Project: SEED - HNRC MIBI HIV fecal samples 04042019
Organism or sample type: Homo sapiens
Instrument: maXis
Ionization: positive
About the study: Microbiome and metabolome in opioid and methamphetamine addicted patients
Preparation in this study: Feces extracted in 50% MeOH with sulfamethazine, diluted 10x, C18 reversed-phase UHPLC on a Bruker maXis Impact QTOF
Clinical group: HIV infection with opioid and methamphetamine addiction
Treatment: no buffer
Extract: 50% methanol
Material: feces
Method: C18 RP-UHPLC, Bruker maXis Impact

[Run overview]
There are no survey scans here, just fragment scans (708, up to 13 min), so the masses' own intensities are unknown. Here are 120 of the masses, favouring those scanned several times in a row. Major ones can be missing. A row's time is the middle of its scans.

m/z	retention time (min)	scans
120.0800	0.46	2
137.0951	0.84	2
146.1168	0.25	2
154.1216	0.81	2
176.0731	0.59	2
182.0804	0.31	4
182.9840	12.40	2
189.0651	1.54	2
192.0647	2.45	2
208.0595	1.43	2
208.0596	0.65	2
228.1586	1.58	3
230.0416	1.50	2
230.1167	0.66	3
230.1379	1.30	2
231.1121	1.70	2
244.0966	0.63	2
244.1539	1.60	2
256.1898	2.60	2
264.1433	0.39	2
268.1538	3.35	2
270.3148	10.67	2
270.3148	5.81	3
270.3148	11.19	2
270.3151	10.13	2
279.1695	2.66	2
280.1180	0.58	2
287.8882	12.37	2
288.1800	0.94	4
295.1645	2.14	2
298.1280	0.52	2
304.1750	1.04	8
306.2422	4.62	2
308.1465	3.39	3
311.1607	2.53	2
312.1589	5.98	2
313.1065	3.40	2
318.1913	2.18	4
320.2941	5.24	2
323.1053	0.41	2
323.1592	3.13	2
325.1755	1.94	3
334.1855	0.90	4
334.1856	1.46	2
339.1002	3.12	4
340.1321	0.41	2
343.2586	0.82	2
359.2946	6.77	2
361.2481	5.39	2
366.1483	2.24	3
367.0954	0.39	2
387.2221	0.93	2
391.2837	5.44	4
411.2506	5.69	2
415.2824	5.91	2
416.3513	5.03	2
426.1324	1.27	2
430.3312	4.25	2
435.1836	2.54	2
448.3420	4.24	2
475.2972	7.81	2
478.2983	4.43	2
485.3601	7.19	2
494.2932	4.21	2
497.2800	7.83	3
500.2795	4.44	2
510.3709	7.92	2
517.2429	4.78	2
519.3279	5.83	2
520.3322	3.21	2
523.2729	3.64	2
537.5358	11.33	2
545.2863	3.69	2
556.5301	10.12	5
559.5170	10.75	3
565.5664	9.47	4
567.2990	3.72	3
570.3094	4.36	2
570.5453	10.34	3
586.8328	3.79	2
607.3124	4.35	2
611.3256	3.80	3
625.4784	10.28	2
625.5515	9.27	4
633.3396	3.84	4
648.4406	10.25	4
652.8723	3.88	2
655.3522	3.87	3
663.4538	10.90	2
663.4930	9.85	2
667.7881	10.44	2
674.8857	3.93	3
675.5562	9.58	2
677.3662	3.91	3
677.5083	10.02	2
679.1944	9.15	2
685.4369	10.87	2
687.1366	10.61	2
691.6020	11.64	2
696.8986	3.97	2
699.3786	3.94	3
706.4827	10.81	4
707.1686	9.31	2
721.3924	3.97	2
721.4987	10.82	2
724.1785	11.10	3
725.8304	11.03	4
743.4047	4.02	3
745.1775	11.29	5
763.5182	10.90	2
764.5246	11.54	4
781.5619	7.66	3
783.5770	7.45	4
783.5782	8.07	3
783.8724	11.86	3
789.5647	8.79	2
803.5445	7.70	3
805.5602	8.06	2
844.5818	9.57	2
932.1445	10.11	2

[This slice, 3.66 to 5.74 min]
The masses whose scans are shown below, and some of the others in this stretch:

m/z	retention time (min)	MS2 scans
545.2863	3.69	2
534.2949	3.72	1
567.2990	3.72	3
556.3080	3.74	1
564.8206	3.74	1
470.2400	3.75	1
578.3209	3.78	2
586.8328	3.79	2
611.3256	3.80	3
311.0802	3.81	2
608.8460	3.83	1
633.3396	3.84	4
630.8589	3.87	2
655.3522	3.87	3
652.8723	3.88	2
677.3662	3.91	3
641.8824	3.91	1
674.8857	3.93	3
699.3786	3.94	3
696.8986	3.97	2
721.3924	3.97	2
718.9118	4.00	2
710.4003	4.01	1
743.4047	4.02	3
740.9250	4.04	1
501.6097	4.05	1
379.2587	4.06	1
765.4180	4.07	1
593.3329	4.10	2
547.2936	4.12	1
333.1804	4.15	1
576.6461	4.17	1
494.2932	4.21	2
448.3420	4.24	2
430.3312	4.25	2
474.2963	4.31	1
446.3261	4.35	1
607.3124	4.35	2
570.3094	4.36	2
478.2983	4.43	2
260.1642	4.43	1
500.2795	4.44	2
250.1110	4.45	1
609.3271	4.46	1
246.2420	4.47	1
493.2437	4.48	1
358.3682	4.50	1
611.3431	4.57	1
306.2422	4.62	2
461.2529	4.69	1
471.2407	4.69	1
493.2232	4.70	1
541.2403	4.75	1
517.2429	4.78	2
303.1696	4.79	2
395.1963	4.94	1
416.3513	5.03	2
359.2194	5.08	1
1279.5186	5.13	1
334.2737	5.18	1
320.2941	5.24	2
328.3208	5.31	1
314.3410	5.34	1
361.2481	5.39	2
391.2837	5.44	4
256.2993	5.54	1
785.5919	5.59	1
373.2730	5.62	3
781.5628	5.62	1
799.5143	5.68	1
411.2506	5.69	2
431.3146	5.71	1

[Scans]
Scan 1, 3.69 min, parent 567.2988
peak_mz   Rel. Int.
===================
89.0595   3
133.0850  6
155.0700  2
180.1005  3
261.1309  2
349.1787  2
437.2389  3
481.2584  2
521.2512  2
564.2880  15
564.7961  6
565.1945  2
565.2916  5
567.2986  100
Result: By mass alone: 155.0700 C8H11O3+, 89.0595 C4H9O2+. Often a marker: 89.0595 (polyethylene glycol unit); isomers are possible.

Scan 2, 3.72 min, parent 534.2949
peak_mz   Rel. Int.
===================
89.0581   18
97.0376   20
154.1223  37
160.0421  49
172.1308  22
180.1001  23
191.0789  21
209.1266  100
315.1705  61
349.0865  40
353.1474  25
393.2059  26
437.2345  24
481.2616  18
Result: By mass alone: 154.1223 C9H16NO+.

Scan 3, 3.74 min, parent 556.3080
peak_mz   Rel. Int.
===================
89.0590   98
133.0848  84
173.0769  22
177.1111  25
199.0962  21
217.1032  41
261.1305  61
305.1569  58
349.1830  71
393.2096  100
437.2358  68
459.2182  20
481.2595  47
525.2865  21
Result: By mass alone: 89.0590 C4H9O2+. Often a marker: 89.0590 (polyethylene glycol unit); isomers are possible.

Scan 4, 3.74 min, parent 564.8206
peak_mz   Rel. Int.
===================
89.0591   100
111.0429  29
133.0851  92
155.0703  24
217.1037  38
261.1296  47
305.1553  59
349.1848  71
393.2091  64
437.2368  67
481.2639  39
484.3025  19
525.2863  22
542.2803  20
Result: By mass alone: 155.0703 C8H11O3+, 89.0591 C4H9O2+. Often a marker: 89.0591 (polyethylene glycol unit); isomers are possible.

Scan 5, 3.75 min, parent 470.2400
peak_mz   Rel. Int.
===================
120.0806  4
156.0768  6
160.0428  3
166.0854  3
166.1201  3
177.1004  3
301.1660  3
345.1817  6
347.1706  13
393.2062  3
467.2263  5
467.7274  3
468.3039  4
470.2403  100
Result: By mass alone: 120.0806 C8H10N+. Often a marker: 120.0806 (phenylalanine immonium); isomers are possible.

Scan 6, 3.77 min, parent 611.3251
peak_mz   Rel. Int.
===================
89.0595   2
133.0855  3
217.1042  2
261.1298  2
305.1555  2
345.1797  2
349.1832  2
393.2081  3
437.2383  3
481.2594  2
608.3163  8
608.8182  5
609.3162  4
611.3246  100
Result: By mass alone: 133.0855 C6H13O3+, 89.0595 C4H9O2+. Often a marker: 133.0855 (polyethylene glycol unit), 89.0595 (polyethylene glycol unit); isomers are possible.

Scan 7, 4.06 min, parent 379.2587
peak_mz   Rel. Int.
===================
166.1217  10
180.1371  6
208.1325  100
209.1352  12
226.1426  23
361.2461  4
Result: Tentative composition C21H35N2O4+.
Peak assignments: 166.1217 = C10H16NO+ | 180.1371 = C11H18NO+ | 208.1325 = C12H18NO2+ | 226.1426 = C12H20NO3+ | 361.2461 = C21H33N2O3+

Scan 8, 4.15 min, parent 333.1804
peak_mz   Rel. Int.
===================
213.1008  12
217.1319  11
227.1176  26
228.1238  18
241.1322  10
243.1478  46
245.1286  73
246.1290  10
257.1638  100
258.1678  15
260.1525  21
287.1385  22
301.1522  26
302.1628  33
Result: Ion C18H25N2O4+, likely [M+H]+ of C18H24N2O4; structure open.
Peak assignments: 213.1008 = C13H13N2O+ | 217.1319 = C13H17N2O+ | 227.1176 = C14H15N2O+ | 228.1238 = C14H16N2O+• | 241.1322 = C15H17N2O+ | 243.1478 = C15H19N2O+ | 257.1638 = C16H21N2O+ | 287.1385 = C16H19N2O3+ | 301.1522 = C17H21N2O3+

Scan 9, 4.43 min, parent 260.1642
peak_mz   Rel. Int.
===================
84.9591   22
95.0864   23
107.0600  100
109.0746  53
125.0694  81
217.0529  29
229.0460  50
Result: Not annotated.

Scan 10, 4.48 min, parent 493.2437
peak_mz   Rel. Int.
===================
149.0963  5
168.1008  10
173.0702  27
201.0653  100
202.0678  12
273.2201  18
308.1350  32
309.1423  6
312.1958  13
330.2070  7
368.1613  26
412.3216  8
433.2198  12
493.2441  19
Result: Neutral losses: C2H4O2 to 433.2198. Tentative formulas, best first: C27H33N4O5+, score 0.10.

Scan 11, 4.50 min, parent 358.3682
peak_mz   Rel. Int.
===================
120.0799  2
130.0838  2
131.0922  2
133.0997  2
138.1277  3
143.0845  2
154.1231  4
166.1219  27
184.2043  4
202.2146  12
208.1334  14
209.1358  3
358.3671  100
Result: Tentative composition C22H48NO2+.

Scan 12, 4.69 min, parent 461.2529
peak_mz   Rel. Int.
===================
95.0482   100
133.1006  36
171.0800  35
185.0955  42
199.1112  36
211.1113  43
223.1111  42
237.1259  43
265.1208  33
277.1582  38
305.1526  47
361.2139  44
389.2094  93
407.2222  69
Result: Ion C26H37O7+, likely [M+H]+ of C26H36O7; structure open.
Possible structures for C26H36O7 [M+H]+ (probability): Tridesacetoxykhivorin, CC1(C)C(O)CC(O)C2(C)C1CC(O)C1(C)C2CCC2(C)C(c3ccoc3)OC(=O)C3OC321: 15% | CC1(C)C(O)CC(O)C2(C)C1CC(=O)C1(C)C2CCC2(C)C(c3ccoc3)OC(=O)CC21O: 5% | something else: 80%
Peak assignments: 95.0482 = C6H7O+ | 133.1006 = C10H13+ | 171.0800 = C12H11O+ | 185.0955 = C13H13O+ | 199.1112 = C14H15O+ | 211.1113 = C15H15O+ | 223.1111 = C16H15O+ | 237.1259 = C17H17O+ | 361.2139 = C25H29O2+ | 389.2094 = C26H29O3+

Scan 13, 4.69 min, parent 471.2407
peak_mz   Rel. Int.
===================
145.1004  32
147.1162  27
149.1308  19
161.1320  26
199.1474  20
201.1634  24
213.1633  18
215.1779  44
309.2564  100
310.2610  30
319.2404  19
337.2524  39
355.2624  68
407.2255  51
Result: Ion formula C24H39O7S+; adduct and structure open. Class: Steroids and steroid derivatives.
Possible structures for C24H38O7S [M+H]+ (probability): CC(CCC(=O)O)C1CCC2C3CCC4CC(OS(=O)(=O)O)CCC4(C)C3CC(=O)C12C (in silico): 13% | something else: 87%
Peak assignments: 145.1004 = C11H13+ | 147.1162 = C11H15+ | 149.1308 = C11H17+ | 161.1320 = C12H17+ | 199.1474 = C15H19+ | 201.1634 = C15H21+ | 213.1633 = C16H21+ | 215.1779 = C16H23+ | 309.2564 = C23H33+ | 337.2524 = C21H37OS+ | 355.2624 = C21H39O2S+

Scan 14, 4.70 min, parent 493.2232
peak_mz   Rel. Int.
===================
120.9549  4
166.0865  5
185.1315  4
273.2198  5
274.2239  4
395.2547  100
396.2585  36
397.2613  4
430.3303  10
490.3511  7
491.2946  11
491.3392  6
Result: Tentative composition C24H38NaO7S+.
Peak assignments: 185.1315 = C14H17+ | 273.2198 = C19H29O+ | 395.2547 = C24H36NaO3+

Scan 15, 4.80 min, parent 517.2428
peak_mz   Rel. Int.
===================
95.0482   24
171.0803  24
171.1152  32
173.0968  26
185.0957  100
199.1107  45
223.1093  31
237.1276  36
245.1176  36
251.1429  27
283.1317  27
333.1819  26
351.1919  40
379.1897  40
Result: Ion C28H37O9+, likely [M+H]+ of C28H36O9; structure open.
Peak assignments: 95.0482 = C6H7O+ | 171.0803 = C12H11O+ | 171.1152 = C13H15+ | 185.0957 = C13H13O+ | 199.1107 = C14H15O+ | 223.1093 = C16H15O+ | 251.1429 = C18H19O+ | 283.1317 = C18H19O3+ | 333.1819 = C23H25O2+ | 351.1919 = C23H27O3+ | 379.1897 = C24H27O4+

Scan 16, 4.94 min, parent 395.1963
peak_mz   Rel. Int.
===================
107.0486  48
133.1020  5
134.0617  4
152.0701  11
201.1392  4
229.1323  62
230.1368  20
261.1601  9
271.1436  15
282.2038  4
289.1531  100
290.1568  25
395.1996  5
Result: Ion C23H27N2O4+, likely [M+H]+ of C23H26N2O4; structure open.
Peak assignments: 107.0486 = C7H7O+ | 152.0701 = C8H10NO2+ | 229.1323 = C14H17N2O+ | 271.1436 = C16H19N2O2+ | 289.1531 = C16H21N2O3+

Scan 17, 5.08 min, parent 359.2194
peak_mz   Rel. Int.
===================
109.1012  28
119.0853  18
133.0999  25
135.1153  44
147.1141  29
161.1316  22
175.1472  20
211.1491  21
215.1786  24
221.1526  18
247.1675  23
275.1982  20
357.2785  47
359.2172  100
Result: Ion formula C20H32NaO4+; adduct and structure open. A better scan would help confirm this.
Peak assignments: 109.1012 = C8H13+ | 119.0853 = C9H11+ | 133.0999 = C10H13+ | 135.1153 = C10H15+ | 161.1316 = C12H17+ | 175.1472 = C13H19+ | 215.1786 = C16H23+ | 221.1526 = C14H21O2+ | 247.1675 = C16H23O2+ | 359.2172 = precursor

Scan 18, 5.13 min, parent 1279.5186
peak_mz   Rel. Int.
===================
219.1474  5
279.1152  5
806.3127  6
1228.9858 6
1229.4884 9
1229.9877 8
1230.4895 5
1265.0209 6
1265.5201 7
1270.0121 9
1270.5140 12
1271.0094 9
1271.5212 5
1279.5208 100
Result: Unknown.

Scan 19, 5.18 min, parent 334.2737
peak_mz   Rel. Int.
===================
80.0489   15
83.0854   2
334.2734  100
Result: Ion formula C21H36NO2+; adduct and structure open.
Peak assignments: 80.0489 = C5H6N+ | 83.0854 = C6H11+ | 334.2734 = precursor

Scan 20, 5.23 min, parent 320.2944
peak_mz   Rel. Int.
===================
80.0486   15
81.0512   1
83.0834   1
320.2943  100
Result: Tentative composition C21H38NO+. Class: Pyridines and derivatives.
Peak assignments: 80.0486 = C5H6N+ | 320.2943 = precursor

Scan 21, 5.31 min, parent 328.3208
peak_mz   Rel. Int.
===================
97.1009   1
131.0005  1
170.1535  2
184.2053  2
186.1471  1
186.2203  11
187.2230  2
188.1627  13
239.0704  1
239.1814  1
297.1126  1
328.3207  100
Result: Ion C20H42NO2+, likely [M]+ of C20H42NO2; structure open.
Possible structures for C20H41NO2 [M]+ (probability): 8-[decyl(dimethyl)azaniumyl]octanoate, CCCCCCCCCC[N+](C)(C)CCCCCCCC(=O)[O-]: 18% | something else: 82%
Peak assignments: 97.1009 = C7H13+ | 170.1535 = C10H20NO+ | 184.2053 = C12H26N+ | 186.1471 = C10H20NO2+ | 186.2203 = C12H28N+ | 188.1627 = C10H22NO2+ | 328.3207 = precursor

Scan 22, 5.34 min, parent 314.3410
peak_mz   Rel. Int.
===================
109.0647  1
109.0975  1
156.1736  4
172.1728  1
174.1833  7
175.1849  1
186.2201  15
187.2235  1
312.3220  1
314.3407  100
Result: [M]+ of C20H44NO; a weak lead is decyl-(8-hydroxyoctyl)-dimethylazanium, CCCCCCCCCC[N+](C)(C)CCCCCCCCO or something close to it.
Peak assignments: 156.1736 = C10H22N+ | 174.1833 = C10H24NO+ | 186.2201 = C12H28N+ | 314.3407 = precursor

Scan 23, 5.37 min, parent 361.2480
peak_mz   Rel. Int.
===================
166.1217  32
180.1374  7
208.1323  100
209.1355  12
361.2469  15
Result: Ion C21H33N2O3+, likely [M+H]+ of C21H32N2O3; structure open.
Possible structures for C21H32N2O3 [M+H]+ (probability): O=C(CN1CC2(CCCCC2)CC1=O)CN1CC2(CCCCC2)CC1=O (in silico): 13% | something else: 87%
Peak assignments: 166.1217 = C10H16NO+ | 180.1374 = C11H18NO+ | 208.1323 = C12H18NO2+ | 361.2469 = precursor

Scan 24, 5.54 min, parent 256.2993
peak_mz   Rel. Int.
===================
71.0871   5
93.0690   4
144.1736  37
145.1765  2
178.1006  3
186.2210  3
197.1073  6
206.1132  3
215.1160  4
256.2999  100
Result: Ion formula C17H38N+; adduct and structure open. Class: Organonitrogen compounds.
Peak assignments: 144.1736 = C9H22N+ | 186.2210 = C12H28N+ | 256.2999 = precursor

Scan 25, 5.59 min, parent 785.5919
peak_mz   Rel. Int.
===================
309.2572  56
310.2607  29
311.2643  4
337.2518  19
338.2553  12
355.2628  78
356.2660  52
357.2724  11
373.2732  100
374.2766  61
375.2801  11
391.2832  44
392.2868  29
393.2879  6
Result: Tentative composition C48H81O8+.
Peak assignments: 309.2572 = C23H33+ | 337.2518 = C24H33O+ | 355.2628 = C24H35O2+ | 373.2732 = C24H37O3+ | 391.2832 = C24H39O4+

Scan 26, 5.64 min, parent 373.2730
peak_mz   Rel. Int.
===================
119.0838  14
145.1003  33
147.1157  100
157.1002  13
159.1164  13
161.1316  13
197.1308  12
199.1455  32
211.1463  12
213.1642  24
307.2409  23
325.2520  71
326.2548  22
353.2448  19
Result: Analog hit: 3-alpha-7-beta-12-keto | CC(CCC(=O)O)C1CCC2C3C(O)CC4CC(O)CCC4(C)C3CC(=O)C12C | [M+H-H2O]+ | delta -15.9949 | -O. Ion formula C24H37O3+. Treat the relationship as a lead only.
Peak assignments: 145.1003 = C11H13+ | 147.1157 = C11H15+ | 157.1002 = C12H13+ | 159.1164 = C12H15+ | 161.1316 = C12H17+ | 197.1308 = C15H17+ | 211.1463 = C16H19+ | 307.2409 = C23H31+ | 325.2520 = C23H33O+

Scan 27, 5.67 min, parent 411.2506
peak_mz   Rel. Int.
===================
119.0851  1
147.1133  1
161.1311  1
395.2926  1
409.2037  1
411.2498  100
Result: Tentative composition C24H36NaO4+.
Possible structures for C24H36O4 [M+Na]+ (probability): CC(=O)OC1CCC2(C)C(=CCC3C2CCC2(C)C(C(C)C(=O)O)CCC32)C1: 23% | CC=C(C)C(=O)OC1C2(C)C=CC13CCC1C(C)(OO)CCCC1(C)C3CC2: 4% | CCC1CCC2C3CC=C4CC(OC(=O)CC(=O)O)CCC4(C)C3CCC12C: 3% | something else: 70%
Peak assignments: 119.0851 = C9H11+ | 161.1311 = C12H17+ | 411.2498 = precursor

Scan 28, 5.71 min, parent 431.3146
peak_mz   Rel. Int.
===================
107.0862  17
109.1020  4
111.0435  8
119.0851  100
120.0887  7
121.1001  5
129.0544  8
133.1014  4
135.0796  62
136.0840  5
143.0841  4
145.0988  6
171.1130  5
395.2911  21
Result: Ion C27H43O4+, likely [M+H]+ of C27H42O4; structure open.
Peak assignments: 111.0435 = C6H7O2+ | 119.0851 = C9H11+ | 121.1001 = C9H13+ | 129.0544 = C6H9O3+ | 133.1014 = C10H13+ | 135.0796 = C9H11O+ | 143.0841 = C11H11+ | 395.2911 = C27H39O2+

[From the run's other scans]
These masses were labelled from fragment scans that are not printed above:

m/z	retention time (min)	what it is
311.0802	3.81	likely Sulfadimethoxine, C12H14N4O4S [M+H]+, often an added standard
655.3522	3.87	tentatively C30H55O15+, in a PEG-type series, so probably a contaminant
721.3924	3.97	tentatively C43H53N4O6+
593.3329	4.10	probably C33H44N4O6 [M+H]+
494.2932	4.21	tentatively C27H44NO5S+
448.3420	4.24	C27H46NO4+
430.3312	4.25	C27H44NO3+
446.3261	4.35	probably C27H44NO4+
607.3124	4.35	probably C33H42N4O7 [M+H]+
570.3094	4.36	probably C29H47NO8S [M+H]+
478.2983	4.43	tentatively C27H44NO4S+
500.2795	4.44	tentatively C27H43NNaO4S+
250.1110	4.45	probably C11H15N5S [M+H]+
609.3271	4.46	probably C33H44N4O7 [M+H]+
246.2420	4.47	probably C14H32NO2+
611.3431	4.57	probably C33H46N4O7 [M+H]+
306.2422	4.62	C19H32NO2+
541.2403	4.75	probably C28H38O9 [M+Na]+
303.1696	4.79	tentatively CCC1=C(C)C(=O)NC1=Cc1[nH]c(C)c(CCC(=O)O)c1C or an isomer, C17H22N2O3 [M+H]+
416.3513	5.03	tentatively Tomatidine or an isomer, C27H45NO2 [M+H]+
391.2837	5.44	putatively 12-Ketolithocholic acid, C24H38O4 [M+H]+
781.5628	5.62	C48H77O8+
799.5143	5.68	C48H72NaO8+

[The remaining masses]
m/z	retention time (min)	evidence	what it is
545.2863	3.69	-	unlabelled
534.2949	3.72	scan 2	unlabelled
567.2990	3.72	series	likely a PEG-type polymer or detergent, in a series with steps of C2H4O
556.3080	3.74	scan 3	unlabelled
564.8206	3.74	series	likely a PEG-type polymer or detergent, in a series with steps of C2H4O
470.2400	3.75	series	likely a PEG-type polymer or detergent, in a series with steps of C2H4O
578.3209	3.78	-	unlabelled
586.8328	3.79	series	likely a PEG-type polymer or detergent, in a series with steps of C2H4O
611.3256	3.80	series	likely a PEG-type polymer or detergent, in a series with steps of C2H4O
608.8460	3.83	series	likely a PEG-type polymer or detergent, in a series with steps of C2H4O
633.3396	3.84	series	likely a PEG-type polymer or detergent, in a series with steps of C2H4O
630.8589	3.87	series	likely a PEG-type polymer or detergent, in a series with steps of C2H4O
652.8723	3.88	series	likely a PEG-type polymer or detergent, in a series with steps of C2H4O
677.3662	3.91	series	likely a PEG-type polymer or detergent, in a series with steps of C2H4O
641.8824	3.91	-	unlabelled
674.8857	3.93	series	likely a PEG-type polymer or detergent, in a series with steps of C2H4O
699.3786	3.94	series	likely a PEG-type polymer or detergent, in a series with steps of C2H4O
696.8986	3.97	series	likely a PEG-type polymer or detergent, in a series with steps of C2H4O
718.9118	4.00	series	likely a PEG-type polymer or detergent, in a series with steps of C2H4O
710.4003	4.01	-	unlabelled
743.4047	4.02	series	likely a PEG-type polymer or detergent, in a series with steps of C2H4O
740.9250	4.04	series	likely a PEG-type polymer or detergent, in a series with steps of C2H4O
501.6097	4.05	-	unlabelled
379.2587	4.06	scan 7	tentatively C21H35N2O4+
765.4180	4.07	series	likely a PEG-type polymer or detergent, in a series with steps of C2H4O
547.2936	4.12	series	likely a PEG-type polymer or detergent, in a series with steps of C2H4O
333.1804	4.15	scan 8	probably C18H24N2O4 [M+H]+
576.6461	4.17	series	likely a PEG-type polymer or detergent, in a series with steps of C2H4O
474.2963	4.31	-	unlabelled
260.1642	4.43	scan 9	unlabelled
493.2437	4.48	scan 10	unlabelled
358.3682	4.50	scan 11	tentatively C22H48NO2+
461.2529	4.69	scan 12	probably C26H36O7 [M+H]+
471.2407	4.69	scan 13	C24H39O7S+
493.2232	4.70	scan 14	tentatively C24H38NaO7S+
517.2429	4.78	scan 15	probably C28H36O9 [M+H]+
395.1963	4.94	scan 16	probably C23H26N2O4 [M+H]+
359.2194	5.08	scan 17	probably C20H32NaO4+
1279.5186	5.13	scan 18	unlabelled
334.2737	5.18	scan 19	C21H36NO2+
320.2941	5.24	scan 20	tentatively C21H38NO+
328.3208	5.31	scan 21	probably C20H42NO2 [M]+
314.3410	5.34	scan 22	tentatively decyl-(8-hydroxyoctyl)-dimethylazanium or an isomer, C20H44NO [M]+, usually a lab contaminant
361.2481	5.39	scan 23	probably C21H32N2O3 [M+H]+
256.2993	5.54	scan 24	C17H38N+
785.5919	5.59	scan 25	tentatively C48H81O8+
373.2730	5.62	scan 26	C24H37O3+
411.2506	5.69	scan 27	tentatively C24H36NaO4+
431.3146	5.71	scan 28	probably C27H42O4 [M+H]+